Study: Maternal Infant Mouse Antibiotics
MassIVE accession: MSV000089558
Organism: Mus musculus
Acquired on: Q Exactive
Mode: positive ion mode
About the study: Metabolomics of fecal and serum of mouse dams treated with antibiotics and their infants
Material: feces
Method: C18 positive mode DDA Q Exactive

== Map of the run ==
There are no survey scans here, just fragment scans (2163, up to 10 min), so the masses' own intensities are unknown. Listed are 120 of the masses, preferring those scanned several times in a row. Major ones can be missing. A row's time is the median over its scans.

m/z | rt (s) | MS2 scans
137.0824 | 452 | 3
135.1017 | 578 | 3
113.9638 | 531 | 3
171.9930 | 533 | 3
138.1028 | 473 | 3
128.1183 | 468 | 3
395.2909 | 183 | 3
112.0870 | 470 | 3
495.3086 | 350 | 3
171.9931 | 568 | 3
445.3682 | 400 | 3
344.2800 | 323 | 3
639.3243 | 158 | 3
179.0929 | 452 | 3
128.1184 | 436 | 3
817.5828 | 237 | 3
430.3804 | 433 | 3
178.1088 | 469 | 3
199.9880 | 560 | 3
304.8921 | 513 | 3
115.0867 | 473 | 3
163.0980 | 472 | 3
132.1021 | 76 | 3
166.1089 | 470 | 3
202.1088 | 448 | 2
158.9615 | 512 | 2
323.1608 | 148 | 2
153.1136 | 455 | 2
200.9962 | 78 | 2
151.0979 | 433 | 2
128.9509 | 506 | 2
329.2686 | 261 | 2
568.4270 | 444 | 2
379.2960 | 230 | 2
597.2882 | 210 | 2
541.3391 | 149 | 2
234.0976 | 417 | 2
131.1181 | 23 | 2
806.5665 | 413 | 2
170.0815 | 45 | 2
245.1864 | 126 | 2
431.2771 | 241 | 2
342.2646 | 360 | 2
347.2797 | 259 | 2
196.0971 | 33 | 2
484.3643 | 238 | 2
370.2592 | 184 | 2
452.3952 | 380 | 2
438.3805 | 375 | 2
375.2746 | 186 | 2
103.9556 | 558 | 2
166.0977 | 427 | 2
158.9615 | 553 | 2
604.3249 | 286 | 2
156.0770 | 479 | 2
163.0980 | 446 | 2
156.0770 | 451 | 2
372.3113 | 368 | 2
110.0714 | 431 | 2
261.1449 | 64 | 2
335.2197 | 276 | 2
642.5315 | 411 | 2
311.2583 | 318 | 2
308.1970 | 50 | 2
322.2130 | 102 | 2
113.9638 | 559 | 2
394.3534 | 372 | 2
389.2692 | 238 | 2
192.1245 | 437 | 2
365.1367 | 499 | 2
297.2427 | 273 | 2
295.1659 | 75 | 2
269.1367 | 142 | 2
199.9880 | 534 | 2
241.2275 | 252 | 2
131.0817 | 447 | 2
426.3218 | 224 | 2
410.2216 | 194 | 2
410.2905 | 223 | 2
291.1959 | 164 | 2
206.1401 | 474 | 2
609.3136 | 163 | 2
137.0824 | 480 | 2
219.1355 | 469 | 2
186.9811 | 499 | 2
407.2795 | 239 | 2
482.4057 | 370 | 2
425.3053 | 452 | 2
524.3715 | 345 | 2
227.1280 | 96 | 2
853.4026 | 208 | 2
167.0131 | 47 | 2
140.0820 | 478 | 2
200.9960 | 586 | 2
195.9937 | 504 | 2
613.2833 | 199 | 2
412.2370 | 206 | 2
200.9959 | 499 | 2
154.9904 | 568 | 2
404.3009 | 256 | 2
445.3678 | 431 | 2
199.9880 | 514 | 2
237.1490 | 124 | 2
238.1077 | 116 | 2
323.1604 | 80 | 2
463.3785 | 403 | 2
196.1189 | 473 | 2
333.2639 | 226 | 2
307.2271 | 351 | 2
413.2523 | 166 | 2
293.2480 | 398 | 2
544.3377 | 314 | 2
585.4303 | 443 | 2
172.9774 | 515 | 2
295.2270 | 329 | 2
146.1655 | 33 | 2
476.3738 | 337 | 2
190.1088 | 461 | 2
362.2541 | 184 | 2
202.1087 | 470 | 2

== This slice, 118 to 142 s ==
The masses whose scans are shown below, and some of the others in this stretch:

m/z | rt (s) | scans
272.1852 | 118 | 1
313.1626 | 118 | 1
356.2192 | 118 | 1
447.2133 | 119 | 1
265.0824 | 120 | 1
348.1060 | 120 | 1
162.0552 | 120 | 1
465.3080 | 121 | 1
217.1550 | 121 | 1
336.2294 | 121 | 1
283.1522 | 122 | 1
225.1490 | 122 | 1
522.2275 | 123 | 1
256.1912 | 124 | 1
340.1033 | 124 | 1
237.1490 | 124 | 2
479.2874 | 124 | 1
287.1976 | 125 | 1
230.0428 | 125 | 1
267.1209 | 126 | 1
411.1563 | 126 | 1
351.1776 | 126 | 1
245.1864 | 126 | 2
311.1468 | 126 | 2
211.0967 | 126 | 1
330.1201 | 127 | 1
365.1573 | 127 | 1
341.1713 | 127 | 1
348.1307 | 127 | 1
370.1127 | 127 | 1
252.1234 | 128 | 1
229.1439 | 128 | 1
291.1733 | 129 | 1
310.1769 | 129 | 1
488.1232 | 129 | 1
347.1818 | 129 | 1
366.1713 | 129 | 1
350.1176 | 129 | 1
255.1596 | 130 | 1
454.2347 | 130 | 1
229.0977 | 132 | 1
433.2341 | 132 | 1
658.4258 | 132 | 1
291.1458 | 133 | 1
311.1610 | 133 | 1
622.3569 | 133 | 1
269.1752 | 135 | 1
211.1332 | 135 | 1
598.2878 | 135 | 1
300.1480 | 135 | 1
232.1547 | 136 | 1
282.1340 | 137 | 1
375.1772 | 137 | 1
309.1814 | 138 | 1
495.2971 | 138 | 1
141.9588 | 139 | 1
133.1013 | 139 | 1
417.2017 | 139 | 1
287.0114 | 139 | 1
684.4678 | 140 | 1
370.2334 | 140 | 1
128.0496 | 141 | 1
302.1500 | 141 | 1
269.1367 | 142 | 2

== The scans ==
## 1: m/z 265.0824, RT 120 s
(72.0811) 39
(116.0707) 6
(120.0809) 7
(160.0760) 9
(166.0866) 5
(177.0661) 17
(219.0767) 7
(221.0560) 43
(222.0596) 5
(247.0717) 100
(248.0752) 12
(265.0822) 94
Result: Ion C12H13N2O5+, likely [M+H]+ of C12H12N2O5; structure open.
Fragment ions: 120.0809 C8H10N+ | 160.0760 C10H10NO+ | 166.0866 C9H12NO2+ loss of C3HNO3 | 177.0661 C9H9N2O2+ loss of C3H4O3 | 219.0767 C11H11N2O3+ loss of CH2O2 | 221.0560 C10H9N2O4+ loss of C2H4O | 247.0717 C12H11N2O4+ loss of H2O | 265.0822 precursor
Structure candidates for C12H12N2O5 [M+H]+, most likely first: 0.34 temodox, Cc1c(C(=O)OCCO)[n+]([O-])c2ccccc2[n+]1[O-] | 0.03 CC(O)n1cc(C(=O)O)c(=O)c2ccc(CO)nc21 (in silico) | 0.63 something else

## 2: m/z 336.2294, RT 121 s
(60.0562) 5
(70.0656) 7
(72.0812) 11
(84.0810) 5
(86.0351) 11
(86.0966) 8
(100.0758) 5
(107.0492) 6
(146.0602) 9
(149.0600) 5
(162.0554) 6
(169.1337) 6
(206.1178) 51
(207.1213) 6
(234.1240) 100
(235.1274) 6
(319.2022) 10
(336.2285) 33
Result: Ion C18H30N3O3+, likely [M+H]+ of C18H29N3O3; structure open. Likely class: Phenols.
Fragment ions: 70.0656 C4H8N+ | 72.0812 C4H10N+ | 84.0810 C5H10N+ | 86.0966 C5H12N+ | 100.0758 C5H10NO+ | 107.0492 C7H7O+ | 146.0602 C9H8NO+ | 149.0600 C9H9O2+ | 162.0554 C9H8NO2+ | 169.1337 C9H17N2O+ | 206.1178 C12H16NO2+ | 234.1240 C12H16N3O2+ | 319.2022 C18H27N2O3+ loss of NH3 | 336.2285 precursor
Structure candidates for C18H29N3O3 [M+H]+, most likely first: 0.20 CC(=O)NCCCCNCCCNC(=O)CCc1ccc(O)cc1 (in silico) | 0.80 something else

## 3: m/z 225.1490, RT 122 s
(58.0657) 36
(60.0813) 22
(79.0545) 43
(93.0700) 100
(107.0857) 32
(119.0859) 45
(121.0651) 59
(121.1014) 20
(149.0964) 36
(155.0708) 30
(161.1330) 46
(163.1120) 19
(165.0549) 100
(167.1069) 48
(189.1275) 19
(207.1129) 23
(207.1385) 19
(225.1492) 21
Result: Ion C13H21O3+, likely [M+H]+ of C13H20O3; structure open.
Fragment ions: 79.0545 C6H7+ | 93.0700 C7H9+ | 107.0857 C8H11+ | 119.0859 C9H11+ | 121.0651 C8H9O+ | 149.0964 C10H13O+ loss of C3H8O2 | 155.0708 C8H11O3+ loss of C5H10 | 161.1330 C12H17+ loss of CH2O2 + H2O | 163.1120 C11H15O+ loss of C2H6O2 | 167.1069 C10H15O2+ loss of C3H6O | 189.1275 C13H17O+ loss of 2 H2O | 207.1385 C13H19O2+ loss of H2O | 225.1492 precursor
Structure candidates for C13H20O3 [M+H]+, most likely first: 0.06 Annuionone A, CC(=O)CCC1C2(C)COC1(C)CC(=O)C2 | 0.05 CC12C=CC3(OO1)C(C)(C)CCCC3(C)O2 | 0.03 Apocynol A, CC(O)C=CC1C(CO)=CC(=O)CC1(C)C | 0.86 something else

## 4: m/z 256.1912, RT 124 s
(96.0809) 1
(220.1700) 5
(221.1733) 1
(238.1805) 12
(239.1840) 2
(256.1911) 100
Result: Ion C14H26NO3+, likely [M+H]+ of C14H25NO3; structure open.
Fragment ions: 96.0809 C6H10N+ | 220.1700 C14H22NO+ loss of 2 H2O | 238.1805 C14H24NO2+ loss of H2O | 256.1911 precursor

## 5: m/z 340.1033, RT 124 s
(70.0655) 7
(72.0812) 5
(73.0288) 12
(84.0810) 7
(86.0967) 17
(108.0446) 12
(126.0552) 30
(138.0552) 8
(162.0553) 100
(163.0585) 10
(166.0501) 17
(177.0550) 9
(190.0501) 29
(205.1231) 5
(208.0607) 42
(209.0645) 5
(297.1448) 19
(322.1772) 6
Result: Ion C15H18NO8+, likely [M+H]+ of C15H17NO8; structure open.
Fragment ions: 70.0655 C4H8N+ | 72.0812 C4H10N+ | 73.0288 C3H5O2+ | 84.0810 C5H10N+ | 86.0967 C5H12N+ | 108.0446 C6H6NO+ | 126.0552 C6H8NO2+ | 138.0552 C7H8NO2+ | 162.0553 C9H8NO2+ | 166.0501 C8H8NO3+ | 177.0550 C10H9O3+ | 190.0501 C10H8NO3+ | 205.1231 C13H17O2+ | 208.0607 C10H10NO4+

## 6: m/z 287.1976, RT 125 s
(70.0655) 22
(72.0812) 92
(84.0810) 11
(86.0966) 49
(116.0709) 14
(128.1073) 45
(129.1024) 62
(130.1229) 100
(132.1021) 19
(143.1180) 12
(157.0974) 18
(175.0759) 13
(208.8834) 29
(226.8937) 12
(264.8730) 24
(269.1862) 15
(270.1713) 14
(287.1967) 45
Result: Tentative composition C14H27N2O4+. Likely class: Carboxylic acids and derivatives.
Fragment ions: 70.0655 C4H8N+ | 72.0812 C4H10N+ | 84.0810 C5H10N+ | 86.0966 C5H12N+ | 116.0709 C5H10NO2+ | 128.1073 C7H14NO+ | 129.1024 C6H13N2O+ | 130.1229 C7H16NO+ | 132.1021 C6H14NO2+ | 143.1180 C7H15N2O+ | 157.0974 C7H13N2O2+ | 269.1862 C14H25N2O3+ loss of H2O | 270.1713 C14H24NO4+ loss of NH3 | 287.1967 precursor

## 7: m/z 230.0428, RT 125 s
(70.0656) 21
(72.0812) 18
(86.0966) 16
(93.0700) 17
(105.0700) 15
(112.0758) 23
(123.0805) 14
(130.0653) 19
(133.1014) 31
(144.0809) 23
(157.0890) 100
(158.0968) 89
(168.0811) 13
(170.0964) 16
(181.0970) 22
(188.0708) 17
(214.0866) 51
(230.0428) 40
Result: Tentative composition C10H9NNaO4+. This ion alone may not settle the call. Some main peaks are unassigned, so the spectrum may be mixed.

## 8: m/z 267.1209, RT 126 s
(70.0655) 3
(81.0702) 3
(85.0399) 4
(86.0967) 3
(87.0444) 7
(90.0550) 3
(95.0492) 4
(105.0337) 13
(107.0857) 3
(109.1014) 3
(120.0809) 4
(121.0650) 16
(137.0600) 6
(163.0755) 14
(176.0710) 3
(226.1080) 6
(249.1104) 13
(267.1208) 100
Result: Mass differences fit H2O to 249.1104. By mass alone: 120.0809 C8H10N+, 109.1014 C8H13+, 107.0857 C8H11+, 95.0492 C6H7O+, 90.0550 C3H8NO2+, 87.0444 C4H7O2+, 86.0967 C5H12N+, 85.0399 C3H5N2O+, 81.0702 C6H9+, 70.0655 C4H8N+. Often a marker: 120.0809 (phenylalanine immonium), 86.0967 (leucine or isoleucine immonium), 70.0655 (proline immonium); isomers are possible. No formula scored well. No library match.

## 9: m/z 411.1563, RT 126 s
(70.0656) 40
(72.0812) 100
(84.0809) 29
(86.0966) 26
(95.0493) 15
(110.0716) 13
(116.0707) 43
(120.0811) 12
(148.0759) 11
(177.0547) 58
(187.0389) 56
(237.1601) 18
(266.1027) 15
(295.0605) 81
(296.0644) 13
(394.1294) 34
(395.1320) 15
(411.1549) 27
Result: Mass differences fit NH3 to 394.1294. By mass alone: 120.0811 C8H10N+, 116.0707 C5H10NO2+, 110.0716 C5H8N3+, 95.0493 C6H7O+, 86.0966 C5H12N+, 84.0809 C5H10N+, 72.0812 C4H10N+, 70.0656 C4H8N+. Often a marker: 84.0809 (lysine or pipecolate immonium), 70.0656 (proline immonium); isomers are possible. Tentative formulas, best first: C22H23N2O6+, score 0.49. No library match.

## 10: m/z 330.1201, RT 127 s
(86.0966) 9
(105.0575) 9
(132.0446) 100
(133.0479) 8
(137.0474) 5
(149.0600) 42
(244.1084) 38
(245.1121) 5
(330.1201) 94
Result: Tentative composition C15H16N5O4+.
Fragment ions: 132.0446 C8H6NO+ | 149.0600 C9H9O2+ | 244.1084 C13H14N3O2+ loss of C2H2N2O2 | 330.1201 precursor

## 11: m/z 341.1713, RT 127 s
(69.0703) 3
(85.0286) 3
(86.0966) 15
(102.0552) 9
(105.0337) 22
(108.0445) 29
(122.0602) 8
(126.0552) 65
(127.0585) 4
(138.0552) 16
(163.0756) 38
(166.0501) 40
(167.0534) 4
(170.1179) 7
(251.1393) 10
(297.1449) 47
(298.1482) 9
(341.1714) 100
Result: Tentative composition C16H25N2O6+.
Fragment ions: 69.0703 C5H9+ | 85.0286 C4H5O2+ | 86.0966 C5H12N+ | 102.0552 C4H8NO2+ | 105.0337 C7H5O+ | 108.0445 C6H6NO+ | 122.0602 C7H8NO+ | 126.0552 C6H8NO2+ | 138.0552 C7H8NO2+ | 163.0756 C10H11O2+ | 166.0501 C8H8NO3+ | 170.1179 C9H16NO2+ | 251.1393 C13H19N2O3+ loss of C3H6O3 | 297.1449 C14H21N2O5+ loss of C2H4O | 341.1714 precursor

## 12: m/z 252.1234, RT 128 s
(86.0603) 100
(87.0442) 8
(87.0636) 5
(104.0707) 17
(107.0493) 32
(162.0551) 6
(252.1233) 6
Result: Ion C13H18NO4+, likely [M+H]+ of C13H17NO4; structure open. Likely class: Carboxylic acids and derivatives.
Fragment ions: 86.0603 C4H8NO+ | 87.0442 C4H7O2+ | 104.0707 C4H10NO2+ | 107.0493 C7H7O+ | 162.0551 C9H8NO2+ loss of C4H10O2 | 252.1233 precursor
Structure candidates for C13H17NO4 [M+H]+, most likely first: 0.21 O=C(O)CCCNC(=O)CCc1ccc(O)cc1 (in silico) | 0.79 something else

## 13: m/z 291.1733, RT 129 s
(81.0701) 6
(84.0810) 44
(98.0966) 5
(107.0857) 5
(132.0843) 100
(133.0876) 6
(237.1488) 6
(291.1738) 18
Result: Ion C13H27N2O3S+, likely [M+H]+ of C13H26N2O3S; structure open. Likely class: Carboxylic acids and derivatives.
Fragment ions: 81.0701 C6H9+ | 84.0810 C5H10N+ | 98.0966 C6H12N+ | 107.0857 C8H11+ | 132.0843 C6H14NS+ | 291.1738 precursor

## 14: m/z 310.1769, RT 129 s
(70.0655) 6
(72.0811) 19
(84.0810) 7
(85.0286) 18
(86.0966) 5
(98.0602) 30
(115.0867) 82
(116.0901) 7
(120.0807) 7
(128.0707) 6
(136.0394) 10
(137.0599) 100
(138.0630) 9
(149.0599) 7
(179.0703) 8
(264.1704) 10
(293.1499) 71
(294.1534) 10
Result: Ion C15H24N3O4+, likely [M+H]+ of C15H23N3O4; structure open.
Fragment ions: 70.0655 C4H8N+ | 72.0811 C4H10N+ | 84.0810 C5H10N+ | 85.0286 C4H5O2+ | 86.0966 C5H12N+ | 98.0602 C5H8NO+ | 115.0867 C5H11N2O+ | 120.0807 C8H10N+ | 128.0707 C6H10NO2+ | 136.0394 C7H6NO2+ | 137.0599 C8H9O2+ | 149.0599 C9H9O2+ | 179.0703 C10H11O3+ | 264.1704 C14H22N3O2+ loss of CH2O2 | 293.1499 C15H21N2O4+ loss of NH3
Structure candidates for C15H23N3O4 [M+H]+, most likely first: 0.12 COc1cc(CCC(=O)NCCCCNC(N)=O)ccc1O (in silico) | 0.88 something else

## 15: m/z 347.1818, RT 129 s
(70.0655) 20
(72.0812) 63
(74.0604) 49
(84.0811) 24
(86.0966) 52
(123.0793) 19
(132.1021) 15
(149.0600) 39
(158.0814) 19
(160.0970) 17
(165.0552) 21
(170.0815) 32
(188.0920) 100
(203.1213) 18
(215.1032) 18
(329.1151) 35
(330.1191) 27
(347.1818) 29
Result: Tentative composition C15H27N2O7+. Likely class: Carboxylic acids and derivatives.
Fragment ions: 70.0655 C4H8N+ | 72.0812 C4H10N+ | 74.0604 C3H8NO+ | 84.0811 C5H10N+ | 86.0966 C5H12N+ | 132.1021 C6H14NO2+ | 149.0600 C9H9O2+ | 158.0814 C7H12NO3+ | 160.0970 C7H14NO3+ | 165.0552 C9H9O3+ | 170.0815 C8H12NO3+ | 188.0920 C8H14NO4+ | 215.1032 C9H15N2O4+ | 347.1818 precursor

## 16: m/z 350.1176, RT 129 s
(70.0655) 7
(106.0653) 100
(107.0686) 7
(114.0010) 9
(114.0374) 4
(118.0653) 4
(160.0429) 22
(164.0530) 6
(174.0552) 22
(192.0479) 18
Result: Ampicillin, C16H19N3O4S, [M+H]+, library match (level 2). SMILES O=C(O)C1N2C(=O)C(NC(=O)C(N)c3ccccc3)C2SC1(C)C.
Fragment ions: 70.0655 C4H8N+ | 106.0653 C7H8N+ | 114.0010 C4H4NOS+ | 114.0374 C5H8NS+ | 118.0653 C8H8N+ | 160.0429 C6H10NO2S+ | 164.0530 C9H10NS+ | 174.0552 C10H8NO2+ | 192.0479 C10H10NOS+

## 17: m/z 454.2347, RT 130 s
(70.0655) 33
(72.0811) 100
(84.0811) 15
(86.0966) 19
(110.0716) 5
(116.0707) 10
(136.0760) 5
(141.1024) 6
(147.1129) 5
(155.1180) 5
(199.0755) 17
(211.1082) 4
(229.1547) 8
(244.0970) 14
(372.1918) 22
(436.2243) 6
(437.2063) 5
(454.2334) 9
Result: Tentative composition C25H32N3O5+.
Fragment ions: 70.0655 C4H8N+ | 72.0811 C4H10N+ | 84.0811 C5H10N+ | 86.0966 C5H12N+ | 110.0716 C5H8N3+ | 116.0707 C5H10NO2+ | 136.0760 C8H10NO+ | 141.1024 C7H13N2O+ | 147.1129 C6H15N2O2+ | 155.1180 C8H15N2O+ | 199.0755 C13H11O2+ | 211.1082 C10H15N2O3+ | 229.1547 C11H21N2O3+ | 244.0970 C14H14NO3+ | 372.1918 C20H26N3O4+ loss of C5H6O | 436.2243 C25H30N3O4+ loss of H2O | 437.2063 C25H29N2O5+ loss of NH3 | 454.2334 precursor

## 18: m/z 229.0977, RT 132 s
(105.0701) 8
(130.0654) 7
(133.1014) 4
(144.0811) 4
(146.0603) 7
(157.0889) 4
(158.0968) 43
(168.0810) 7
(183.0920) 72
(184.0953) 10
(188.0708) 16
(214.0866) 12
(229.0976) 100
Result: The ion is C13H13N2O2+.
Fragment ions: 105.0701 C8H9+ | 130.0654 C9H8N+ loss of C4H5NO2 | 133.1014 C10H13+ loss of C3N2O2 | 144.0811 C10H10N+ loss of C3H3NO2 | 146.0603 C9H8NO+ loss of C4H5NO | 158.0968 C11H12N+ loss of C2HNO2 | 168.0810 C12H10N+ loss of CH3NO2 | 183.0920 C12H11N2+ loss of CH2O2 | 188.0708 C11H10NO2+ loss of C2H3N | 229.0976 precursor

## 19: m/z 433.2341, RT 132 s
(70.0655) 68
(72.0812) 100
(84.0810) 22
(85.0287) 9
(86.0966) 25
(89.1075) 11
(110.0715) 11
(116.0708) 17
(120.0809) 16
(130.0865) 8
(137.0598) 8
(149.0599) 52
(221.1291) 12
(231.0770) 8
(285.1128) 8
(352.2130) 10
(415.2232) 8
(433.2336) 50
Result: The ion is C23H33N2O6+.
Fragment ions: 70.0655 C4H8N+ | 72.0812 C4H10N+ | 84.0810 C5H10N+ | 85.0287 C4H5O2+ | 86.0966 C5H12N+ | 89.1075 C4H13N2+ | 116.0708 C5H10NO2+ | 120.0809 C8H10N+ | 130.0865 C6H12NO2+ | 137.0598 C8H9O2+ | 149.0599 C9H9O2+ | 221.1291 C12H17N2O2+ | 231.0770 C12H11N2O3+ | 285.1128 C17H17O4+ | 352.2130 C19H30NO5+ loss of C4H3NO | 415.2232 C23H31N2O5+ loss of H2O | 433.2336 precursor

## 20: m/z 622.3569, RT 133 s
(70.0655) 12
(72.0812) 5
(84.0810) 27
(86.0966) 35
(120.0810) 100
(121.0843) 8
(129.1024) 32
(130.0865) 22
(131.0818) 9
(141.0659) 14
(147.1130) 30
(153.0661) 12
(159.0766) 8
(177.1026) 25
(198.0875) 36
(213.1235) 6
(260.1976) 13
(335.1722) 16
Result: Ion C29H48N7O8+, likely [M+H]+ of C29H47N7O8; structure open. Likely class: Polypeptides.
Fragment ions: 70.0655 C4H8N+ | 72.0812 C4H10N+ | 84.0810 C5H10N+ | 86.0966 C5H12N+ | 120.0810 C8H10N+ | 129.1024 C6H13N2O+ | 130.0865 C6H12NO2+ | 131.0818 C5H11N2O2+ | 141.0659 C6H9N2O2+ | 147.1130 C6H15N2O2+ | 153.0661 C7H9N2O2+ | 159.0766 C6H11N2O3+ | 177.1026 C10H13N2O+ | 198.0875 C8H12N3O3+ | 213.1235 C10H17N2O3+ | 260.1976 C12H26N3O3+ | 335.1722 C16H23N4O4+
Structure candidates for C29H47N7O8 [M+H]+, most likely first: 0.11 CC(C)CC(NC(=O)C(Cc1ccccc1)NC(=O)CNC(=O)C(CO)NC(=O)C(C)N)C(=O)NC(CCCCN)C(=O)O (in silico) | 0.89 something else

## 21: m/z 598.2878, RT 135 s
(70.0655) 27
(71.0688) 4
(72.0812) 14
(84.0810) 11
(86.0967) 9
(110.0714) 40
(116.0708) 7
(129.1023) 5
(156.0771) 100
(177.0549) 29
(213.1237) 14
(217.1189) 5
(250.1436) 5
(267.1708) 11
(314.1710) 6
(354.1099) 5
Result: By mass alone: 156.0771 C6H10N3O2+, 116.0708 C5H10NO2+, 110.0714 C5H8N3+, 86.0967 C5H12N+, 84.0810 C5H10N+, 72.0812 C4H10N+, 70.0655 C4H8N+. Often a marker: 110.0714 (histidine immonium), 70.0655 (proline immonium); isomers are possible. Tentative formulas, best first: C30H40N5O8+, score 0.11. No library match.

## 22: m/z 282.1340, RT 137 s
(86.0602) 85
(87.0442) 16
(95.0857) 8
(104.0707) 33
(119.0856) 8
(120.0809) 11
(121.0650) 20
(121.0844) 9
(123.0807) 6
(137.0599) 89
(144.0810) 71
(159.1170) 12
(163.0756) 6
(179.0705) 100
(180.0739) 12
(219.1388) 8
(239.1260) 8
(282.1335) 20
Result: Ion C14H20NO5+, likely [M+H]+ of C14H19NO5; structure open.
Fragment ions: 86.0602 C4H8NO+ | 87.0442 C4H7O2+ | 95.0857 C7H11+ | 104.0707 C4H10NO2+ | 119.0856 C9H11+ | 120.0809 C8H10N+ | 121.0650 C8H9O+ | 123.0807 C8H11O+ | 137.0599 C8H9O2+ | 144.0810 C10H10N+ | 159.1170 C12H15+ | 163.0756 C10H11O2+ | 179.0705 C10H11O3+ | 282.1335 precursor
Structure candidates for C14H19NO5 [M+H]+, most likely first: 0.44 COc1cc(CCC(=O)NCCCC(=O)O)ccc1O | 0.56 something else

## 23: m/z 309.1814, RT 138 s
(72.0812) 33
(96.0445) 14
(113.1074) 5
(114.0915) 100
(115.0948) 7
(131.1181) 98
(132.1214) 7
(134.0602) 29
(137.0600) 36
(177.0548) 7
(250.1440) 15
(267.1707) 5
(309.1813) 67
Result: Ion C16H25N2O4+, likely [M+H]+ of C16H24N2O4; structure open. Likely class: Phenols.
Fragment ions: 72.0812 C4H10N+ | 96.0445 C5H6NO+ | 113.1074 C6H13N2+ | 114.0915 C6H12NO+ | 131.1181 C6H15N2O+ | 134.0602 C8H8NO+ | 137.0600 C8H9O2+ | 177.0548 C10H9O3+ | 250.1440 C14H20NO3+ loss of C2H5NO | 267.1707 C14H23N2O3+ loss of C2H2O | 309.1813 precursor
Structure candidates for C16H24N2O4 [M+H]+, most likely first: 0.22 COc1cc(CCC(=O)NCCCCNC(C)=O)ccc1O (in silico) | 0.78 something else

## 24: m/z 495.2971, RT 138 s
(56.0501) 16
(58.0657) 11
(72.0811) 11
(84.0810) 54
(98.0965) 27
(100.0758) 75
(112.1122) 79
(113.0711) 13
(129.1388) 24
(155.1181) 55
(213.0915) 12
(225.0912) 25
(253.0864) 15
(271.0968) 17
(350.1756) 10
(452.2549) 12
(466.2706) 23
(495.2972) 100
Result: Ion C28H39N4O4+, likely [M+H]+ of C28H38N4O4; structure open. Likely class: Macrolactams.
Fragment ions: 56.0501 C3H6N+ | 58.0657 C3H8N+ | 72.0811 C4H10N+ | 84.0810 C5H10N+ | 98.0965 C6H12N+ | 100.0758 C5H10NO+ | 112.1122 C7H14N+ | 113.0711 C5H9N2O+ | 129.1388 C7H17N2+ | 155.1181 C8H15N2O+ | 213.0915 C14H13O2+ | 225.0912 C15H13O2+ | 253.0864 C16H13O3+ | 271.0968 C16H15O4+ | 350.1756 C22H24NO3+ | 452.2549 C26H34N3O4+ loss of C2H5N | 466.2706 C27H36N3O4+ loss of CH3N | 495.2972 precursor
Structure candidates for C28H38N4O4 [M+H]+, most likely first: 0.17 O=C1CC2NCCCNCCCCN(CCCN1)C(=O)CCc1ccc(O)c(c1)Oc1ccc2cc1 (in silico) | 0.03 O=C1CC2NCCCNCCCCN(CCCN1)C(=O)C(Cc1ccc(O)cc1)c1cc2ccc1O (in silico) | 0.80 something else

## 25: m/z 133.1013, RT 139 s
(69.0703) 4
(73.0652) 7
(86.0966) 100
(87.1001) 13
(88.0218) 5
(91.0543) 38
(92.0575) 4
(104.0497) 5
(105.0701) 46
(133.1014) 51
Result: Mass differences fit C2H4 to 105.0701, C3H6 to 91.0543. By mass alone: 105.0701 C8H9+, 91.0543 C7H7+. Often a marker: 91.0543 (benzyl or tropylium); isomers are possible. No formula scored well. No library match.

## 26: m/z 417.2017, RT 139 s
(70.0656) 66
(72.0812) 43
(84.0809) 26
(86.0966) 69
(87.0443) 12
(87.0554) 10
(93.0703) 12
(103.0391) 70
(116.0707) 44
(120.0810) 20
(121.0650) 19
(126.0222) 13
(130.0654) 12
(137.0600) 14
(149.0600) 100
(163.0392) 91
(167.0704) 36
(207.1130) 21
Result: Tentative composition C22H29N2O6+. A better scan would help confirm this.
Fragment ions: 70.0656 C4H8N+ | 72.0812 C4H10N+ | 84.0809 C5H10N+ | 86.0966 C5H12N+ | 87.0443 C4H7O2+ | 87.0554 C3H7N2O+ | 93.0703 C7H9+ | 103.0391 C4H7O3+ | 116.0707 C5H10NO2+ | 120.0810 C8H10N+ | 121.0650 C8H9O+ | 130.0654 C9H8N+ | 137.0600 C8H9O2+ | 149.0600 C9H9O2+ | 163.0392 C9H7O3+ | 167.0704 C9H11O3+ | 207.1130 C11H15N2O2+
Structure candidates for C22H28N2O6 [M+H]+, most likely first: 0.12 O=C(CCc1ccc(O)c(O)c1)NCCCCNC(=O)CCc1ccc(O)c(O)c1 (in silico) | 0.03 O=C(CCc1ccc(O)cc1O)NCCCCNC(=O)CCc1ccc(O)cc1O | 0.85 something else

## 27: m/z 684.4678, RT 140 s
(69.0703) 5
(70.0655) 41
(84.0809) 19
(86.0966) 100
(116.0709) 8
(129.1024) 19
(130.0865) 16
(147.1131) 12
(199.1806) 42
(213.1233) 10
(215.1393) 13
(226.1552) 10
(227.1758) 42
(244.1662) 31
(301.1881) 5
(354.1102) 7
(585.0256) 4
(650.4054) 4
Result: Ion C33H62N7O8+, likely [M+H]+ of C33H61N7O8; structure open. Likely class: Polypeptides.
Fragment ions: 69.0703 C5H9+ | 70.0655 C4H8N+ | 84.0809 C5H10N+ | 86.0966 C5H12N+ | 116.0709 C5H10NO2+ | 129.1024 C6H13N2O+ | 130.0865 C6H12NO2+ | 147.1131 C6H15N2O2+ | 199.1806 C11H23N2O+ | 213.1233 C10H17N2O3+ | 215.1393 C10H19N2O3+ | 226.1552 C11H20N3O2+ | 227.1758 C12H23N2O2+ | 244.1662 C11H22N3O3+ | 301.1881 C13H25N4O4+

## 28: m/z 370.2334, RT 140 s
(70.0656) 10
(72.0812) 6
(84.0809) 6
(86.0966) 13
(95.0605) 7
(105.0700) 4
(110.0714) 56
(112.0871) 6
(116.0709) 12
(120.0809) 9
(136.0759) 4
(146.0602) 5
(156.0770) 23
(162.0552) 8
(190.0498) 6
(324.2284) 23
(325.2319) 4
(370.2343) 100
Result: Tentative composition C18H32N3O5+. A better scan would help confirm this.
Fragment ions: 70.0656 C4H8N+ | 72.0812 C4H10N+ | 84.0809 C5H10N+ | 86.0966 C5H12N+ | 95.0605 C5H7N2+ | 105.0700 C8H9+ | 110.0714 C5H8N3+ | 112.0871 C5H10N3+ | 116.0709 C5H10NO2+ | 120.0809 C8H10N+ | 136.0759 C8H10NO+ | 146.0602 C9H8NO+ | 156.0770 C6H10N3O2+ | 162.0552 C9H8NO2+ | 190.0498 C10H8NO3+ | 324.2284 C17H30N3O3+ loss of CH2O2 | 370.2343 precursor

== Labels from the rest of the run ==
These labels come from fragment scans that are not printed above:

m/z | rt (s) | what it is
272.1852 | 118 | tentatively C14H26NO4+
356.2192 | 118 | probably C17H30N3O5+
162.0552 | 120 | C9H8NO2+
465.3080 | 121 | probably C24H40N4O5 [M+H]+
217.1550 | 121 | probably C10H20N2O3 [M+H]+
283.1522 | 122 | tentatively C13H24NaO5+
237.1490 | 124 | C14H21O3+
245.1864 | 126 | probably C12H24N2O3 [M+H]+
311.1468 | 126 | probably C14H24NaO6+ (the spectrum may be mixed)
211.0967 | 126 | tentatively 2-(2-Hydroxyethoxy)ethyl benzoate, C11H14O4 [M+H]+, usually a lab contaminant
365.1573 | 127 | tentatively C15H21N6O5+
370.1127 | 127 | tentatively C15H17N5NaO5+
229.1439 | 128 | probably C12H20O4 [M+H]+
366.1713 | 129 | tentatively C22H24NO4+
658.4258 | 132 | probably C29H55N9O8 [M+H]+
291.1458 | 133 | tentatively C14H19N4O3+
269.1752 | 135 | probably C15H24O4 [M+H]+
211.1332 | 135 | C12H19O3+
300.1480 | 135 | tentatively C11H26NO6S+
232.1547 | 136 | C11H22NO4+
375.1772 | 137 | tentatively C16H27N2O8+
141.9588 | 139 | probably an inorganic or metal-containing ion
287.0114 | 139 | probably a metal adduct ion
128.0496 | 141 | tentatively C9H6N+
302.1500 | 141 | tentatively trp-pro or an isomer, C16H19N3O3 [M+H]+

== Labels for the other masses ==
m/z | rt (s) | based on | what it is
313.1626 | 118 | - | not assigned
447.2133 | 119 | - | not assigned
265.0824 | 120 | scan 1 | probably C12H12N2O5 [M+H]+
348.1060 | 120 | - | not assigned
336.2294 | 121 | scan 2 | probably C18H29N3O3 [M+H]+
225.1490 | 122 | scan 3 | probably C13H20O3 [M+H]+
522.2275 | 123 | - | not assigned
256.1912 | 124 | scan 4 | probably C14H25NO3 [M+H]+
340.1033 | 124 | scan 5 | probably C15H17NO8 [M+H]+
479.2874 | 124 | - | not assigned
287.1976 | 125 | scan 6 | tentatively C14H27N2O4+
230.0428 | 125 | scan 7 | tentatively C10H9NNaO4+ (the spectrum may be mixed)
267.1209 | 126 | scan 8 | not assigned
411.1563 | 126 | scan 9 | not assigned
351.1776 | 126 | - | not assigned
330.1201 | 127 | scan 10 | tentatively C15H16N5O4+
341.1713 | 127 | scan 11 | tentatively C16H25N2O6+
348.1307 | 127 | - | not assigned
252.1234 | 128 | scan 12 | probably C13H17NO4 [M+H]+
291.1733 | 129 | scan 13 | probably C13H26N2O3S [M+H]+
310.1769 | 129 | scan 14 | probably C15H23N3O4 [M+H]+
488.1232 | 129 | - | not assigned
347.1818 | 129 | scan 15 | tentatively C15H27N2O7+
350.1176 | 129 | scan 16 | putatively Ampicillin, C16H19N3O4S [M+H]+
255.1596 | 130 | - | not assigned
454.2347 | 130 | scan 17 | tentatively C25H32N3O5+
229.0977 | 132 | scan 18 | C13H13N2O2+
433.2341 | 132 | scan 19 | C23H33N2O6+
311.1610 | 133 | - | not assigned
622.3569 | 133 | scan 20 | probably C29H47N7O8 [M+H]+
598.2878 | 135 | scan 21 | not assigned
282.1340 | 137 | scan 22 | probably C14H19NO5 [M+H]+
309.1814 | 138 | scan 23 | probably C16H24N2O4 [M+H]+
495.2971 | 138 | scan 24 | probably C28H38N4O4 [M+H]+
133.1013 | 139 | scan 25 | not assigned
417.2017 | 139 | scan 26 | tentatively C22H29N2O6+
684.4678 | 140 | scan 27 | probably C33H61N7O8 [M+H]+
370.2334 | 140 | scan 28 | tentatively C18H32N3O5+
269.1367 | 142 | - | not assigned